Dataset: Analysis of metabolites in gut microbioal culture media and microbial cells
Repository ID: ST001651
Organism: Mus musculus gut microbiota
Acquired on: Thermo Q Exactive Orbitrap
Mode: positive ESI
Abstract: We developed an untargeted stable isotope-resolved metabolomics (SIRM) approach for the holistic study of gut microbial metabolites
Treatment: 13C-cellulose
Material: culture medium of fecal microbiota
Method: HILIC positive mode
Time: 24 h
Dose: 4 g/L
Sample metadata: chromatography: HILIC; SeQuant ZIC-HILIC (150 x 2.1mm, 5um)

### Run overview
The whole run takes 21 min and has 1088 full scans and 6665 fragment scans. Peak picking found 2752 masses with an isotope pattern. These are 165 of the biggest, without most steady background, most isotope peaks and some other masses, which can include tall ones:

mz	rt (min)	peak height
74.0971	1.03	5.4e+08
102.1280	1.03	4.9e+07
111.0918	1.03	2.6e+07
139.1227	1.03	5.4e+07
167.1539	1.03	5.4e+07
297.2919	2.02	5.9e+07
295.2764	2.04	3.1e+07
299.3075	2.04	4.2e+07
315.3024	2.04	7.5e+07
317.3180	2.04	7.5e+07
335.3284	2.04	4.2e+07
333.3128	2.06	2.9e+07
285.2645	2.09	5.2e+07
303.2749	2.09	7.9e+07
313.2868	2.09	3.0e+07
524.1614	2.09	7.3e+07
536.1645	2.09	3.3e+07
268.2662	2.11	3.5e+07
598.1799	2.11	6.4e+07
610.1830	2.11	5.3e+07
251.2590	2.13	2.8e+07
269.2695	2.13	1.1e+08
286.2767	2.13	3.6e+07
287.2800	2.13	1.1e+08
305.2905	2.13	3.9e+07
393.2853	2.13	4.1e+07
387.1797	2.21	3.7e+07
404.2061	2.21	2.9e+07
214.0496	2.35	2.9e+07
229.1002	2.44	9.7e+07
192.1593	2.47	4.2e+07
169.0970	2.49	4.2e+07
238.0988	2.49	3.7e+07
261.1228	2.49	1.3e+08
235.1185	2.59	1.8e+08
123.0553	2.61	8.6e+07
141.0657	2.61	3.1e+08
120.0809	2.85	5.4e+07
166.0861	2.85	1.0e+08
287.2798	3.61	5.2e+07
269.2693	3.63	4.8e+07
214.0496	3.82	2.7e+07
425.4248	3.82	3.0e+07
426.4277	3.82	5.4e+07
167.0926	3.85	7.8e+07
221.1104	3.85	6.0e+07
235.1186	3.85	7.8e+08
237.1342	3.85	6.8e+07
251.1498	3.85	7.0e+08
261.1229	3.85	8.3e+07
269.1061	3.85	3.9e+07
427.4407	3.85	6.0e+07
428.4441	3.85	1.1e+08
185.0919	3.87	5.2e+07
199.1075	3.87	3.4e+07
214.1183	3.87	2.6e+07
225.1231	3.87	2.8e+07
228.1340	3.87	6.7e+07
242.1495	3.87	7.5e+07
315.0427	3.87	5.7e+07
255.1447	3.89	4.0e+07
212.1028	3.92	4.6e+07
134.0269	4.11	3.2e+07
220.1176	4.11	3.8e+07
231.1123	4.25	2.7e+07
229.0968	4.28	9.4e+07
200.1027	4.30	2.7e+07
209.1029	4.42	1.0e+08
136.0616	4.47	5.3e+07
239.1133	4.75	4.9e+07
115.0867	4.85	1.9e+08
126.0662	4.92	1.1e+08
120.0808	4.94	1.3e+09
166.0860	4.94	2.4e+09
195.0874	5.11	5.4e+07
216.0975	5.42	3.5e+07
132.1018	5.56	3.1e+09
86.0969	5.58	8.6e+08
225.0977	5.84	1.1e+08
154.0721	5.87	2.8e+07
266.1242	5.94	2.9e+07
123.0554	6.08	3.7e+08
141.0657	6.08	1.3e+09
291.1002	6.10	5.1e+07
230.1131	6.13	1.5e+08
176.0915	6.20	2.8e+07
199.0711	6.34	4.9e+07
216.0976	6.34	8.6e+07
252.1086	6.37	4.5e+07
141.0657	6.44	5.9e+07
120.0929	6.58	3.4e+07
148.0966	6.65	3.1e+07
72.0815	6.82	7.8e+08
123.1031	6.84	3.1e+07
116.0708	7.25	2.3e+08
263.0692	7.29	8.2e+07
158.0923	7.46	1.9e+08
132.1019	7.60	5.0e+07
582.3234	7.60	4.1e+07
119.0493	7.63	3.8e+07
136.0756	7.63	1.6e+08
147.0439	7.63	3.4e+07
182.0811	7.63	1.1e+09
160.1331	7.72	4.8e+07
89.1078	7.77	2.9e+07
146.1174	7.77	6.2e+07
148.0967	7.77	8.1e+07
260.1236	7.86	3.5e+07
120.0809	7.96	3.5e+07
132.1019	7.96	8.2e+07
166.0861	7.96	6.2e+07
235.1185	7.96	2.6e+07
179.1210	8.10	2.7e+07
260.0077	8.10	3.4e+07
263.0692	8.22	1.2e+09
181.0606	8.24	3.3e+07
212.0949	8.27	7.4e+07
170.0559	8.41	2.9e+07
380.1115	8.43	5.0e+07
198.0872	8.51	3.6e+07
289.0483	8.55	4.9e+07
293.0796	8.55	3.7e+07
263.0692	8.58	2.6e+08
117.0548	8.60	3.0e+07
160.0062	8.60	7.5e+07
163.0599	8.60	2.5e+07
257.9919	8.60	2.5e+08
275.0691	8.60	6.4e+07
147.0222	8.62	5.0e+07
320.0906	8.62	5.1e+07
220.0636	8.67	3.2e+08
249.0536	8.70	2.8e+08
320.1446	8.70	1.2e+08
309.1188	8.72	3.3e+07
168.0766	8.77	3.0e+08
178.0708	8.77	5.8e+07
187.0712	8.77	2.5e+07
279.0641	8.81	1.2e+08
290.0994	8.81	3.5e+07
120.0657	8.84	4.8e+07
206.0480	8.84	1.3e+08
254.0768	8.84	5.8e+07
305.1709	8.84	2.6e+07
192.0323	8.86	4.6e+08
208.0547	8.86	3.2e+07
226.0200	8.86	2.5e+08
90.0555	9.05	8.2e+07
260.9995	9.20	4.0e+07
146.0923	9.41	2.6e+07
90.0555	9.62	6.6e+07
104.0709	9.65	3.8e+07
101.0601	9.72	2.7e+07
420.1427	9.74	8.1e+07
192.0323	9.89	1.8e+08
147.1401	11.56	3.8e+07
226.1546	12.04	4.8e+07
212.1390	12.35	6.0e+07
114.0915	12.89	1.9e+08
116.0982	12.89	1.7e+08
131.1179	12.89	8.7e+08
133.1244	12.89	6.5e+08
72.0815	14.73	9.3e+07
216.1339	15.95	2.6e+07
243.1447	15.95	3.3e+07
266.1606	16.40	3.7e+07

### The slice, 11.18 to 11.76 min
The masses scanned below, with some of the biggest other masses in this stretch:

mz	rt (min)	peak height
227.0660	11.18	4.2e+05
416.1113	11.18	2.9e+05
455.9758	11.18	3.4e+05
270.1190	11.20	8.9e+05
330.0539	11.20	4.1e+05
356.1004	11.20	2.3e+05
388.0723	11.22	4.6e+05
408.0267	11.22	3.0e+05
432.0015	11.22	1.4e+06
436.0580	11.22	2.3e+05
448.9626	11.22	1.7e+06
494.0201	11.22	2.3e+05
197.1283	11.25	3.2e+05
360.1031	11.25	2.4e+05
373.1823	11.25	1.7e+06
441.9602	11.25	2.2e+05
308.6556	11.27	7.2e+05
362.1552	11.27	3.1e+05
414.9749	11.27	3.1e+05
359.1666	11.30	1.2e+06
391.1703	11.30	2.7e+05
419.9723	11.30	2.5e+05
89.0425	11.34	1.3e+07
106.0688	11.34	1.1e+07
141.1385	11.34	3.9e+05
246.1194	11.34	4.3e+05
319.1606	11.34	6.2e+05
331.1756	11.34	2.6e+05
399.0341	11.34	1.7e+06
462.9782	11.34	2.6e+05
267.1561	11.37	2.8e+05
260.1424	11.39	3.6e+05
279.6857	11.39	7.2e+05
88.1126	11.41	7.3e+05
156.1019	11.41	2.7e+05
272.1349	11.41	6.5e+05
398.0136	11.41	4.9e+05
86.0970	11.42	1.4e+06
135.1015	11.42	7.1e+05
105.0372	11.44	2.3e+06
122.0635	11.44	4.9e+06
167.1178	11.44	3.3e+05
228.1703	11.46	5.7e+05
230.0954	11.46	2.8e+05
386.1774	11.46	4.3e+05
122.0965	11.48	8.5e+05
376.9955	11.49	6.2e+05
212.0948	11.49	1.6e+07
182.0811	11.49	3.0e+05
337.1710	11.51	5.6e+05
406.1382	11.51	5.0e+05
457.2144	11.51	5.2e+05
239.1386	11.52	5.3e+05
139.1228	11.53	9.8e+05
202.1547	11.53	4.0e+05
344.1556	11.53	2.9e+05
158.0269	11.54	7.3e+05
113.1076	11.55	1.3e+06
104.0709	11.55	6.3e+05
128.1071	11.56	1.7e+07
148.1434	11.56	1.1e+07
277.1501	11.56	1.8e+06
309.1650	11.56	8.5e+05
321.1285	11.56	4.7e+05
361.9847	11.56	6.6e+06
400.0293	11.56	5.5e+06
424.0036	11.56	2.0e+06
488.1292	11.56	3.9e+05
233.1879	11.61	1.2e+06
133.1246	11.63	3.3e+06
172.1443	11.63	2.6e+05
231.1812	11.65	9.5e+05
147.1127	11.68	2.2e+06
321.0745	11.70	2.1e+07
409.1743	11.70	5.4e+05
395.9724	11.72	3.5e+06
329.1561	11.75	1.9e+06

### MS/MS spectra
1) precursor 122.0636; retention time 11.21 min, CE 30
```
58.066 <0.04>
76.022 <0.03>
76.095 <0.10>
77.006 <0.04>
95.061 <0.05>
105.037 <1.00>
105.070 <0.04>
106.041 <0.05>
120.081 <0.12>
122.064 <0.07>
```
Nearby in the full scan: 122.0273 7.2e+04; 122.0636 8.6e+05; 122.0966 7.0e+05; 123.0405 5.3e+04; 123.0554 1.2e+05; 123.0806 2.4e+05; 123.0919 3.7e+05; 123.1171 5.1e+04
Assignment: Tentative composition C4H12NOS+. The call may need more than this one scan. (p = 0.84) The spectrum may be mixed.
Assigned peaks: 105.037 = C4H9OS+ loss of NH3; 122.064 = precursor

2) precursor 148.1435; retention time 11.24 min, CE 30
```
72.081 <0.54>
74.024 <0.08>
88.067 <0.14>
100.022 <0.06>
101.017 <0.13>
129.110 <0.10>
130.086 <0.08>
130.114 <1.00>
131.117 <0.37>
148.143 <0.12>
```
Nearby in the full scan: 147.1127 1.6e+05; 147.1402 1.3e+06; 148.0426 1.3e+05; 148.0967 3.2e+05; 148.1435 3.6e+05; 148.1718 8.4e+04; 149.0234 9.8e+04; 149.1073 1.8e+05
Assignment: Small ions: 72.081 C4H10N+. No confident formula. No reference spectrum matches. The spectrum may be mixed.

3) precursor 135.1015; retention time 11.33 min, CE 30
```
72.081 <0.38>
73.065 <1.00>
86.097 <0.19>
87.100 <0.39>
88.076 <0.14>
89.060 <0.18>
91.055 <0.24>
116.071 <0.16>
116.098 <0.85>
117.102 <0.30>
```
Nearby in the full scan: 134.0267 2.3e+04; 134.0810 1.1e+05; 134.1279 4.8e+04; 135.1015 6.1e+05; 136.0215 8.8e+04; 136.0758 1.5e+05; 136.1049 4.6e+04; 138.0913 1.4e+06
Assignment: Neutral losses: C2H6O to 89.060. Small ions: 89.060 C4H9O2+, 88.076 C4H10NO+, 86.097 C5H12N+, 73.065 C4H9O+, 72.081 C4H10N+. No confident formula. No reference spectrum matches.

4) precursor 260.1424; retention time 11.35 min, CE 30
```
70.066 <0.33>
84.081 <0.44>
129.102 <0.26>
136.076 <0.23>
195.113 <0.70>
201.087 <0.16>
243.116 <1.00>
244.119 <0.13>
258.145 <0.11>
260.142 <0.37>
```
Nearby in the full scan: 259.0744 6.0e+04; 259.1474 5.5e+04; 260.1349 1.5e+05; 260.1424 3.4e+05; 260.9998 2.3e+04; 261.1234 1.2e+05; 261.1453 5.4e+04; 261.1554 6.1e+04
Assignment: Formula C11H21N3O2S ([M+H]+), rings plus double bonds: 3. No structure assigned.
Assigned peaks: 70.066 = C4H8N+; 84.081 = C5H10N+; 129.102 = C6H13N2O+; 136.076 = C8H10NO+; 195.113 = C10H15N2O2+; 243.116 = C11H19N2O2S+ loss of NH3; 260.142 = precursor

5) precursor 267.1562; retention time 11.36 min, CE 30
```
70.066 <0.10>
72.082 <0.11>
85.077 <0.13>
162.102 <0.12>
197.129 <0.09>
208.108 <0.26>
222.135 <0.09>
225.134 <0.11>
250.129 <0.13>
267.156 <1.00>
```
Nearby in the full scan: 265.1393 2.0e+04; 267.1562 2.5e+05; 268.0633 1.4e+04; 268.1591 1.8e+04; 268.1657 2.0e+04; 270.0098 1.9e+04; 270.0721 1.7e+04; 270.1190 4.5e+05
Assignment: Neutral losses: NH3 to 250.129, CH3NO to 222.135. Formula candidates: C11H19N6O2+ 0.74. The first would be C11H18N6O2 as [M+H]+. If C11H19N6O2+: fragment formulas: 250.129 C11H16N5O2+, 225.134 C10H17N4O2+, 222.135 C10H16N5O+, 208.108 C10H14N3O2+, 162.102 C9H12N3+, 85.077 C4H9N2+, 72.082 C4H10N+, 70.066 C4H8N+. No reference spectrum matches.

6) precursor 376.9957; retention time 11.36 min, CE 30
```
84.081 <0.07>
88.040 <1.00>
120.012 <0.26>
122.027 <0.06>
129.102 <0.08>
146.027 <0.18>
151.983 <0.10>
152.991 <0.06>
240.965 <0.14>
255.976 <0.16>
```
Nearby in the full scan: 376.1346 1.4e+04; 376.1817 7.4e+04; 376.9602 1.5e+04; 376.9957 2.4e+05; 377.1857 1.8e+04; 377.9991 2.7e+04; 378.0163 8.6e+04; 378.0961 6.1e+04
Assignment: Small ions: 129.102 C6H13N2O+, 88.040 C3H6NO2+, 84.081 C5H10N+. No confident formula. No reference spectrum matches.

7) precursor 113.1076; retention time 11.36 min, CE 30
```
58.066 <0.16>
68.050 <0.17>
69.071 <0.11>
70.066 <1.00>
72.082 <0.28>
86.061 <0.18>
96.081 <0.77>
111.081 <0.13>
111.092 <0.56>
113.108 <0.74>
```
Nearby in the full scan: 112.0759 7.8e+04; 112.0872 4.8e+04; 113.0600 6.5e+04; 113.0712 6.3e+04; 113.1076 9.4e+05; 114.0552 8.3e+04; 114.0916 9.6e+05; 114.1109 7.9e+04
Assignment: Ion C6H13N2+, likely [M+H]+ of C6H12N2; structure open. (p = 0.87).
Assigned peaks: 58.066 = C3H8N+ loss of C3H5N; 68.050 = C4H6N+ loss of C2H7N; 69.071 = C5H9+ loss of CH4N2; 70.066 = C4H8N+ loss of C2H5N; 72.082 = C4H10N+ loss of C2H3N; 96.081 = C6H10N+ loss of NH3; 113.108 = precursor

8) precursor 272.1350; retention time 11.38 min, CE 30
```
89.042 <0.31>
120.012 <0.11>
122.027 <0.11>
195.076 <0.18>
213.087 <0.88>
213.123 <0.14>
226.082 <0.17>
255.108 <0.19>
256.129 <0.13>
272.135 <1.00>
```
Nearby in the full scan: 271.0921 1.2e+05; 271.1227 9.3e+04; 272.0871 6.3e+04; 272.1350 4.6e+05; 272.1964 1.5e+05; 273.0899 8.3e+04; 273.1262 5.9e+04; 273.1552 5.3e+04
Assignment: Ion C10H18N5O4+, likely [M+H]+ of C10H17N5O4; structure open. (p = 0.76).
Assigned peaks: 195.076 = C9H11N2O3+ loss of CH7N3O; 213.087 = C9H13N2O4+ loss of CH5N3; 226.082 = C9H12N3O4+ loss of CH6N2; 255.108 = C10H15N4O4+ loss of NH3; 272.135 = precursor
Possible structures for C10H17N5O4 [M+H]+ (probability): cyclo(L-arginyl-aspartyl), N=C(N)NCCCC1NC(=O)C(CC(=O)O)NC1=O (12%); none of these (88%)

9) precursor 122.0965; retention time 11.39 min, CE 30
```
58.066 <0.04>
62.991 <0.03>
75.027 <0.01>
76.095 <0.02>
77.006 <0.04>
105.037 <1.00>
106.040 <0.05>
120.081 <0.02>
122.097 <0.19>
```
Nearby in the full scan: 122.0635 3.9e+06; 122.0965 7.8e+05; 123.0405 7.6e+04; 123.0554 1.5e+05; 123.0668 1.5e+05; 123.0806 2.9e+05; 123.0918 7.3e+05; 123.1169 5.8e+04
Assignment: Tentative composition C8H12N+. Another ion of the same compound would help confirm this. Much of the strong signal is not assigned to this ion. The spectrum may be mixed.

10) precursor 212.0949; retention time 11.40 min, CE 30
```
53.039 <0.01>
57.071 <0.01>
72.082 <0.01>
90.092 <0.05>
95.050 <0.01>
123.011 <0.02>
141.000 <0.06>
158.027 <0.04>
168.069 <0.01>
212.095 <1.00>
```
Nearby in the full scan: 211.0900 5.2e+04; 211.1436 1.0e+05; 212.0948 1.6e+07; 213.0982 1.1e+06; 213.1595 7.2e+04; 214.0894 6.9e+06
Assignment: Tentative composition C7H18NO4S+. (p = 0.78). Class: Organic sulfonic acids and derivatives.
Assigned peaks: 53.039 = C4H5+; 57.071 = C4H9+; 72.082 = C4H10N+; 90.092 = C4H12NO+; 95.050 = C6H7O+; 123.011 = C3H7O3S+ loss of C4H11NO; 168.069 = C5H14NO3S+ loss of C2H4O; 212.095 = precursor
Possible structures for C7H17NO4S [M+H]+ (probability): C[N+](C)(CCO)CCCS(=O)(=O)[O-] (29%); CCN(CCO)CCCS(=O)(=O)O (in silico) (3%); none of these (68%)

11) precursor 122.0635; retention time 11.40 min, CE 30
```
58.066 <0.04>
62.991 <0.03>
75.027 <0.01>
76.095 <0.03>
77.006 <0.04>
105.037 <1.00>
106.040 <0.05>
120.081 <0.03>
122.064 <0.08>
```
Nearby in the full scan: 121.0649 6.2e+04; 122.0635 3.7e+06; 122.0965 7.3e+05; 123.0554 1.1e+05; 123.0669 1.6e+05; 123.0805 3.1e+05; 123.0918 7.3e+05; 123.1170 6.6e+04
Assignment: Composition C4H12NOS+; not identified further. (p = 1.00).
Assigned peaks: 58.066 = C3H8N+ loss of CH4OS; 105.037 = C4H9OS+ loss of NH3; 122.064 = precursor

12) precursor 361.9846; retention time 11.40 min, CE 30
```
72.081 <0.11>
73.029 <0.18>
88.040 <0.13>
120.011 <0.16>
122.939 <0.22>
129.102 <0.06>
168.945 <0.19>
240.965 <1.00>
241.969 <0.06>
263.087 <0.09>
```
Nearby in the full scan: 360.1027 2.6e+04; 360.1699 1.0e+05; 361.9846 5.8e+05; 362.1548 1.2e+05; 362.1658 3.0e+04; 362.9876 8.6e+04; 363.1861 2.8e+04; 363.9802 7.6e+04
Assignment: Small ions: 129.102 C6H13N2O+, 88.040 C3H6NO2+, 73.029 C3H5O2+, 72.081 C4H10N+. Formula candidates: C8H12NO11S2+ 0.11. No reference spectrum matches.

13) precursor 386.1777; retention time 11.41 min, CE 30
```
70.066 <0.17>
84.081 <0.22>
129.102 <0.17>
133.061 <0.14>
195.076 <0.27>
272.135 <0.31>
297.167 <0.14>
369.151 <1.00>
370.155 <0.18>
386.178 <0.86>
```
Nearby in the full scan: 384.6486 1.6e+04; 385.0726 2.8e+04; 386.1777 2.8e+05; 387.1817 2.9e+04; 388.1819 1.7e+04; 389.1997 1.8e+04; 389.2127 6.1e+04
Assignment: Neutral losses: NH3 to 369.151. Small ions: 129.102 C6H13N2O+, 84.081 C5H10N+, 70.066 C4H8N+. Formula candidates: C14H24N7O6+ 0.26; C13H28N3O10+ 0.16. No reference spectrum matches.

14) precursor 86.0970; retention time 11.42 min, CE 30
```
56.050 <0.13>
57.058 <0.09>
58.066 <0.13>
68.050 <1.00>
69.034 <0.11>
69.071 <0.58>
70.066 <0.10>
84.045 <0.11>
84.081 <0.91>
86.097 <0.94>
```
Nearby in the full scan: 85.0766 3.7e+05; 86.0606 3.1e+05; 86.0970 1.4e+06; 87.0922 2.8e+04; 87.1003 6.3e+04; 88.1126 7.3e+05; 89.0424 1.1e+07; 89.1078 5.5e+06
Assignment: Ion C5H12N+, likely [M+H]+ of C5H11N; structure open.

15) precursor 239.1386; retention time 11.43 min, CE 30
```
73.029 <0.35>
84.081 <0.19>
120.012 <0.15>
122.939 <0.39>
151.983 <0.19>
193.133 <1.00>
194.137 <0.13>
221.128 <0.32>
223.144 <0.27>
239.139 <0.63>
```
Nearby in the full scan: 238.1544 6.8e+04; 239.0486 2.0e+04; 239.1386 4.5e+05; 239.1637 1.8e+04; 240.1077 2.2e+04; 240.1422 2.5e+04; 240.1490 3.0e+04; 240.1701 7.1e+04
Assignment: Tentative composition C12H19N2O3+. (p = 0.82).
Assigned peaks: 73.029 = C3H5O2+; 84.081 = C5H10N+; 193.133 = C11H17N2O+ loss of CH2O2; 221.128 = C12H17N2O2+ loss of H2O; 239.139 = precursor

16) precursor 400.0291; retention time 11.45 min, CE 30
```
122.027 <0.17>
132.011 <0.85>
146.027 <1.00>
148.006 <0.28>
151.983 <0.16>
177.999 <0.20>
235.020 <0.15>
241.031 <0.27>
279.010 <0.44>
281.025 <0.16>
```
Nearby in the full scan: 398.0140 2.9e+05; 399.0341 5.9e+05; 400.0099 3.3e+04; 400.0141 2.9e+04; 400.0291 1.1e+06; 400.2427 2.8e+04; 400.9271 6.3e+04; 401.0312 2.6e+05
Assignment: Ion C11H18N3O7S3+, likely [M+H]+ of C11H17N3O7S3; structure open. A better scan would help confirm this. (p = 0.78).
Assigned peaks: 122.027 = C3H8NO2S+; 132.011 = C4H6NO2S+; 146.027 = C5H8NO2S+; 148.006 = C4H6NO3S+; 235.020 = C7H11N2O3S2+; 241.031 = C6H13N2O4S2+; 279.010 = C8H11N2O5S2+; 281.025 = C8H13N2O5S2+
Possible structures for C11H17N3O7S3 [M+H]+ (probability): NC(CSSCC(NC(=O)C1CSC(C(=O)O)N1)C(=O)O)C(=O)O (in silico) (10%); none of these (90%)

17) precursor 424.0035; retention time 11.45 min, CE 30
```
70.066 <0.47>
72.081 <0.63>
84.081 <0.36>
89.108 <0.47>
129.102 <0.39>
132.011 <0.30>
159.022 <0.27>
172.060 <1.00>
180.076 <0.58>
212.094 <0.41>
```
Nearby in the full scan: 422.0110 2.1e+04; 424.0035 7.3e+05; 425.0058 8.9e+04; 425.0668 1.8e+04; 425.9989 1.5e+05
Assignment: Small ions: 129.102 C6H13N2O+, 89.108 C4H13N2+, 84.081 C5H10N+, 72.081 C4H10N+, 70.066 C4H8N+. No confident formula. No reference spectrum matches.

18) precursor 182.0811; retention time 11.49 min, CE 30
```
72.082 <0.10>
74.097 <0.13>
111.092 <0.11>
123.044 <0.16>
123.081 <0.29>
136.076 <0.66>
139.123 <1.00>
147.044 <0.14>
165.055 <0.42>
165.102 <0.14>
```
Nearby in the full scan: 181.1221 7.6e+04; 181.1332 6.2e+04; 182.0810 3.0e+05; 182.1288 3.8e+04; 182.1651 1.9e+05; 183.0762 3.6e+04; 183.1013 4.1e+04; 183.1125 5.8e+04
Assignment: Composition C9H12NO3+; not identified further. (p = 1.00) The spectrum may be mixed.
Assigned peaks: 123.044 = C7H7O2+ loss of C2H5NO; 123.081 = C8H11O+ loss of CHNO2; 136.076 = C8H10NO+ loss of CH2O2; 147.044 = C9H7O2+ loss of H2O + NH3; 165.055 = C9H9O3+ loss of NH3

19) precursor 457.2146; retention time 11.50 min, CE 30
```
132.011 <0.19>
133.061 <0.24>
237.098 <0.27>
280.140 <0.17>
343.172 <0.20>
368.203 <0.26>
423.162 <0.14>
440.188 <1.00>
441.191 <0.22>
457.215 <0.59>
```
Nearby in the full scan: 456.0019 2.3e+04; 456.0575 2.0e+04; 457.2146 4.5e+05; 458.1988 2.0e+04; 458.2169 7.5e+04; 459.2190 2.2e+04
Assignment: Neutral losses: NH3 to 440.188. Formula candidates: C16H33N4O11+ 0.33. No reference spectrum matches.

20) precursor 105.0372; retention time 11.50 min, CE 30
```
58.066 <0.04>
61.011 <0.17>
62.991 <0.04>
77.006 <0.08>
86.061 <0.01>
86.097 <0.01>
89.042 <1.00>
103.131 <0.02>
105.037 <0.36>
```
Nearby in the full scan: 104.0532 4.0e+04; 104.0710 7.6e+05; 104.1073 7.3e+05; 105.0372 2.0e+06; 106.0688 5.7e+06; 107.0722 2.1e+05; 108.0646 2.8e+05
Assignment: Appears at about the same time as scan 11, which has this ion among its fragments, so it may be a piece broken off in the ion source. Going by this scan only: Tentative composition C4H9OS+.

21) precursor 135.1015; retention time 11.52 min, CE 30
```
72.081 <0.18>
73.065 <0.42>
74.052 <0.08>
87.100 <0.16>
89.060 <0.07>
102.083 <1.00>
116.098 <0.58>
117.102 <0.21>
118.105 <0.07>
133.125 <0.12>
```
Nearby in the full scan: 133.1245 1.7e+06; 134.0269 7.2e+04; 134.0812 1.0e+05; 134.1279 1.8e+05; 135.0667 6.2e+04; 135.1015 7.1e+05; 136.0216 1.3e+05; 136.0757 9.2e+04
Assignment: Ion C6H15O3+, likely [M+H]+ of C6H14O3; structure open. Much of the strong signal is not assigned to this ion.

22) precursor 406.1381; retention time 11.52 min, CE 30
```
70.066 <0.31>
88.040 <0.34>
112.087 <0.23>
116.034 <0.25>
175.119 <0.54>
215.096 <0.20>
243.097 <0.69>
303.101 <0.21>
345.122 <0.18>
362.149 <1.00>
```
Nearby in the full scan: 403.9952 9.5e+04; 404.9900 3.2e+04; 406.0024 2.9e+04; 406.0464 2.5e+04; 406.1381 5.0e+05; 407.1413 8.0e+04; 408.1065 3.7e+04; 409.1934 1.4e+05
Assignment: Neutral losses: CO2 to 362.149. Small ions: 116.034 C4H6NO3+, 112.087 C5H10N3+, 88.040 C3H6NO2+, 70.066 C4H8N+. No confident formula. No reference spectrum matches.

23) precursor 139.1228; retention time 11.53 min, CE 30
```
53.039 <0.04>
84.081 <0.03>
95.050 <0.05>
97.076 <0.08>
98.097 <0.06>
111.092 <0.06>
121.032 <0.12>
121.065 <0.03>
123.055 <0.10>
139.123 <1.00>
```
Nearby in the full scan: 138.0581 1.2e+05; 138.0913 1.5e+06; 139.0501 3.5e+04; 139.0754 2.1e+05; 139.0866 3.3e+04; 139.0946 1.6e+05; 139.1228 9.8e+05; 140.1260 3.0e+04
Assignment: Tentative composition C8H15N2+.

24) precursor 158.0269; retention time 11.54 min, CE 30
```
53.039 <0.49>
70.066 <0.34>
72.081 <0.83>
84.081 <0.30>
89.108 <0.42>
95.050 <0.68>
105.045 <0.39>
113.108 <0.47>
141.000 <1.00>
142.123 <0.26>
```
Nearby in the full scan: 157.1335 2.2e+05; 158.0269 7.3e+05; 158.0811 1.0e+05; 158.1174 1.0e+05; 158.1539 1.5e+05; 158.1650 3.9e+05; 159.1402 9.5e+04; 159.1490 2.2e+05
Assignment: [M+H]+ of C6H7NO2S; probably Benzenesulfonamide, NS(=O)(=O)c1ccccc1 or a near isomer. Much of the strong signal is not assigned to this ion. The spectrum may be mixed.

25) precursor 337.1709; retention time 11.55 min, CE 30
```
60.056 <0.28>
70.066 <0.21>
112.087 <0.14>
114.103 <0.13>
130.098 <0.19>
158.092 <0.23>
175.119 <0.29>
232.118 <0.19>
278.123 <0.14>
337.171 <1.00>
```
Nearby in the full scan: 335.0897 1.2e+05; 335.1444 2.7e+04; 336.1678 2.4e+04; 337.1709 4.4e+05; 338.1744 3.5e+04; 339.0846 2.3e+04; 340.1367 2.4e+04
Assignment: Ion C12H25N4O7+, likely [M+H]+ of C12H24N4O7; structure open. (p = 0.73).
Assigned peaks: 70.066 = C4H8N+; 112.087 = C5H10N3+; 114.103 = C5H12N3+; 130.098 = C5H12N3O+; 158.092 = C6H12N3O2+; 175.119 = C6H15N4O2+; 232.118 = C10H18NO5+; 278.123 = C11H20NO7+ loss of CH5N3; 337.171 = precursor
Possible structures for C12H24N4O7 [M+H]+ (probability): N2-Fructopyranosylarginine, N=C(N)NCCCC(NCC1(O)OCC(O)C(O)C1O)C(=O)O (19%); NC(N)=NCCCC(NCC(=O)C(O)C(O)C(O)CO)C(=O)O (16%); NC(N)=NCCCC(N)C(=O)OCC1OC(O)C(O)C(O)C1O (6%); NC(N)=NCCCC(NC1OC(CO)C(O)C(O)C1O)C(=O)O (3%); none of these (56%)

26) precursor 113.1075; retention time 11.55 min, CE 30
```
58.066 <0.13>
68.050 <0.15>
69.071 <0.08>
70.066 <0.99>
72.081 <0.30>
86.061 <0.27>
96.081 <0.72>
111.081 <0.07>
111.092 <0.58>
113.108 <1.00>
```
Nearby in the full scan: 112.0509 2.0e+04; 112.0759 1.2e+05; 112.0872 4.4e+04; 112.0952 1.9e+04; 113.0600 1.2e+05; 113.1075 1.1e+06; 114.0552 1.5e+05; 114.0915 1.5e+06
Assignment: Ion C6H13N2+, likely [M+H]+ of C6H12N2; structure open. (p = 0.87).
Assigned peaks: 58.066 = C3H8N+ loss of C3H5N; 68.050 = C4H6N+ loss of C2H7N; 69.071 = C5H9+ loss of CH4N2; 70.066 = C4H8N+ loss of C2H5N; 72.081 = C4H10N+ loss of C2H3N; 96.081 = C6H10N+ loss of NH3; 113.108 = precursor

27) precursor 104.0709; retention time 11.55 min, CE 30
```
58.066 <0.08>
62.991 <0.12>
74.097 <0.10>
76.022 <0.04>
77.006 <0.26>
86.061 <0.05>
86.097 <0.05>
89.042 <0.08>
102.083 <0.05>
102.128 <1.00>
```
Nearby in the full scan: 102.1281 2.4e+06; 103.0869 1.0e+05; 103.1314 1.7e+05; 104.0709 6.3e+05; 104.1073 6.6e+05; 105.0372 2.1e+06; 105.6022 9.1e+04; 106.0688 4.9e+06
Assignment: Tentative composition C4H10NO2+. Much of the strong signal is not assigned to this ion. The spectrum may be mixed.

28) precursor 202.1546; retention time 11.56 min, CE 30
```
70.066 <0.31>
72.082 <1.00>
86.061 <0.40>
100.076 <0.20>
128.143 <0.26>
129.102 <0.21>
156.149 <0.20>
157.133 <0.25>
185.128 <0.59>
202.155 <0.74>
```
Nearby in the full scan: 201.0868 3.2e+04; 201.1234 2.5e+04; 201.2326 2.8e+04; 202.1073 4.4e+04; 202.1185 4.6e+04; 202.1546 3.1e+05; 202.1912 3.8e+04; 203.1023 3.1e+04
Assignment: Composition C9H20N3O2+; not identified further. (p = 1.00).
Assigned peaks: 70.066 = C4H8N+; 72.082 = C4H10N+; 86.061 = C4H8NO+; 100.076 = C5H10NO+; 128.143 = C8H18N+ loss of CH2N2O2; 129.102 = C6H13N2O+ loss of C3H7NO; 156.149 = C8H18N3+ loss of CH2O2; 157.133 = C8H17N2O+ loss of CH3NO; 185.128 = C9H17N2O2+ loss of NH3; 202.155 = precursor

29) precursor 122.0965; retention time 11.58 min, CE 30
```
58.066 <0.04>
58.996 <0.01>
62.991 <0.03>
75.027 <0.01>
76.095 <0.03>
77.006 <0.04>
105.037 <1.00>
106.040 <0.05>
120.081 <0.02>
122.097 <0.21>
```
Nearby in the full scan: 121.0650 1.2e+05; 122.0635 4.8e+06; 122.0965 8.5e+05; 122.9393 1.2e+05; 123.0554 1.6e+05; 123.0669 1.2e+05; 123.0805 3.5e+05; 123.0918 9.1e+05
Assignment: Tentative composition C8H12N+. Another ion of the same compound would help confirm this. Much of the strong signal is not assigned to this ion. The spectrum may be mixed.

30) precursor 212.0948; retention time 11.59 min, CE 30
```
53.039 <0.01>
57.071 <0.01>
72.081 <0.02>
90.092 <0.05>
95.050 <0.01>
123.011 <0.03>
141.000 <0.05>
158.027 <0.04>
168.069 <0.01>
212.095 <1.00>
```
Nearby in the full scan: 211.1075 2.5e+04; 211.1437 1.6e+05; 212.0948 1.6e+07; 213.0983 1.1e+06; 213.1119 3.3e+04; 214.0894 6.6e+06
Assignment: Tentative composition C7H18NO4S+. (p = 0.78).
Assigned peaks: 53.039 = C4H5+; 57.071 = C4H9+; 72.081 = C4H10N+; 90.092 = C4H12NO+; 95.050 = C6H7O+; 123.011 = C3H7O3S+ loss of C4H11NO; 168.069 = C5H14NO3S+ loss of C2H4O; 212.095 = precursor
Possible structures for C7H17NO4S [M+H]+ (probability): C[N+](C)(CCO)CCCS(=O)(=O)[O-] (29%); CCN(CCO)CCCS(=O)(=O)O (in silico) (3%); none of these (68%)

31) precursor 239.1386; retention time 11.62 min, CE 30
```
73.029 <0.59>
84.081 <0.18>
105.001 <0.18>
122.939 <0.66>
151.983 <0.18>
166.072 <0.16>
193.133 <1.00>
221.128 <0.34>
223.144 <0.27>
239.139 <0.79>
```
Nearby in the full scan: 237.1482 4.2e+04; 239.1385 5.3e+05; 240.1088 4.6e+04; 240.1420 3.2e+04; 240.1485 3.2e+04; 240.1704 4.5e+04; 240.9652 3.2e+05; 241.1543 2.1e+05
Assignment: Tentative composition C12H19N2O3+. (p = 0.82).
Assigned peaks: 73.029 = C3H5O2+; 84.081 = C5H10N+; 193.133 = C11H17N2O+ loss of CH2O2; 221.128 = C12H17N2O2+ loss of H2O; 239.139 = precursor

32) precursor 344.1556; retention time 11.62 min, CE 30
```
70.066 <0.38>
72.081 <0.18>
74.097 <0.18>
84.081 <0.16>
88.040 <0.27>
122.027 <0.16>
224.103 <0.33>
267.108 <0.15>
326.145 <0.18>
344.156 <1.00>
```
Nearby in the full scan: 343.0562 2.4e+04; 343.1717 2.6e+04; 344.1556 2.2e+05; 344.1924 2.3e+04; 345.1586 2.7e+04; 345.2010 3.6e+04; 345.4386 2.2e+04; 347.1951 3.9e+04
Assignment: Neutral losses: H2O to 326.145. Small ions: 88.040 C3H6NO2+, 84.081 C5H10N+, 74.097 C4H12N+, 72.081 C4H10N+, 70.066 C4H8N+. No confident formula. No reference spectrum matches.

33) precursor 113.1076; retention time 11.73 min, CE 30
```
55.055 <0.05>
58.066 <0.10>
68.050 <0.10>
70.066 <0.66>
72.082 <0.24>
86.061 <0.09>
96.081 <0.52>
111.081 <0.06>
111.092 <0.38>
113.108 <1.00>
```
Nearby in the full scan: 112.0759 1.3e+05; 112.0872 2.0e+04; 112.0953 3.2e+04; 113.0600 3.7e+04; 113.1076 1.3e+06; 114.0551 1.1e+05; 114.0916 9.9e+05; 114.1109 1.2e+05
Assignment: Composition C6H13N2+; not identified further. (p = 0.98).
Assigned peaks: 55.055 = C4H7+ loss of C2H6N2; 58.066 = C3H8N+ loss of C3H5N; 68.050 = C4H6N+ loss of C2H7N; 70.066 = C4H8N+ loss of C2H5N; 72.082 = C4H10N+ loss of C2H3N; 96.081 = C6H10N+ loss of NH3; 113.108 = precursor

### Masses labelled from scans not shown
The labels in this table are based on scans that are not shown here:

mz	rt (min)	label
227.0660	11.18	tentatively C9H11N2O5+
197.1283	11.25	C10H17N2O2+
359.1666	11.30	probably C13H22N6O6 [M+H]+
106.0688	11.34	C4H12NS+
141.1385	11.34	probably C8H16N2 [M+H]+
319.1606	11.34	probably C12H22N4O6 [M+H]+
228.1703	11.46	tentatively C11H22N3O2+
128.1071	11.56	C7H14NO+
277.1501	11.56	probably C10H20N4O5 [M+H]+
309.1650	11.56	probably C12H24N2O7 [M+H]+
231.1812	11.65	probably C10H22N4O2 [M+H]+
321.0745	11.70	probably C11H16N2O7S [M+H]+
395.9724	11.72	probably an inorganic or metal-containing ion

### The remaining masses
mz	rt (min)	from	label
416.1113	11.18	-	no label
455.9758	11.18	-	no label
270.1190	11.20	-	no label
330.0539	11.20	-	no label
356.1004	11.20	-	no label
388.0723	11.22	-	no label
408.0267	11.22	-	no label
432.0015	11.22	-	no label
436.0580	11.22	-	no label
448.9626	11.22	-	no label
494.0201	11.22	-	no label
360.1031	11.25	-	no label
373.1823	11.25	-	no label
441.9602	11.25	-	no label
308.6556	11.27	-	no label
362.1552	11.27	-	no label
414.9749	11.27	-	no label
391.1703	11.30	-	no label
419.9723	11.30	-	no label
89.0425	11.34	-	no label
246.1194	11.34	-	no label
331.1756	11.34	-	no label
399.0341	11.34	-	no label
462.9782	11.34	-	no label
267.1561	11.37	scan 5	no label
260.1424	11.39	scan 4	probably C11H21N3O2S [M+H]+
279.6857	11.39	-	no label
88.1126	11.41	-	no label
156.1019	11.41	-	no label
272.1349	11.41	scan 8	probably C10H17N5O4 [M+H]+
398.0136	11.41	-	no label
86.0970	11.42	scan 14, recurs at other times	probably C5H11N [M+H]+ (perhaps background, or a peak's tail)
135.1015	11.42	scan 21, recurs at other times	probably C6H14O3 [M+H]+ (the spectrum may be mixed) (perhaps background, or a peak's tail)
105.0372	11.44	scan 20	tentatively C4H9OS+
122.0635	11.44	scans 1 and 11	tentatively C4H12NOS+ (the spectrum may be mixed)
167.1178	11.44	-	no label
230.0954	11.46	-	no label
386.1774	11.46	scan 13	no label
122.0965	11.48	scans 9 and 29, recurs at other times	tentatively C8H12N+ (the spectrum may be mixed) (perhaps background, or a peak's tail)
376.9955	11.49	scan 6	no label
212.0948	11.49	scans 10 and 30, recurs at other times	tentatively C7H18NO4S+ (perhaps background, or a peak's tail)
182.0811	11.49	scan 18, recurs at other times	C9H12NO3+ (the spectrum may be mixed) (perhaps background, or a peak's tail)
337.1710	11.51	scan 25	probably C12H24N4O7 [M+H]+
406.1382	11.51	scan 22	no label
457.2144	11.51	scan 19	no label
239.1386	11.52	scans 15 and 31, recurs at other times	tentatively C12H19N2O3+ (perhaps background, or a peak's tail)
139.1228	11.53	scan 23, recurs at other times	tentatively C8H15N2+ (perhaps background, or a peak's tail)
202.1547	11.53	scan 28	C9H20N3O2+
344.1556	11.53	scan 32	no label
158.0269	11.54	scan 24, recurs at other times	likely Benzenesulfonamide or an isomer, C6H7NO2S [M+H]+ (the spectrum may be mixed) (perhaps background, or a peak's tail)
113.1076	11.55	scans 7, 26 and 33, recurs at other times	probably C6H12N2 [M+H]+ (perhaps background, or a peak's tail)
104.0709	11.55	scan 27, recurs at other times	tentatively C4H10NO2+ (the spectrum may be mixed) (perhaps background, or a peak's tail)
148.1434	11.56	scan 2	no label
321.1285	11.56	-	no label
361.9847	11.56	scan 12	no label
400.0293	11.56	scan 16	probably C11H17N3O7S3 [M+H]+
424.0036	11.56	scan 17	no label
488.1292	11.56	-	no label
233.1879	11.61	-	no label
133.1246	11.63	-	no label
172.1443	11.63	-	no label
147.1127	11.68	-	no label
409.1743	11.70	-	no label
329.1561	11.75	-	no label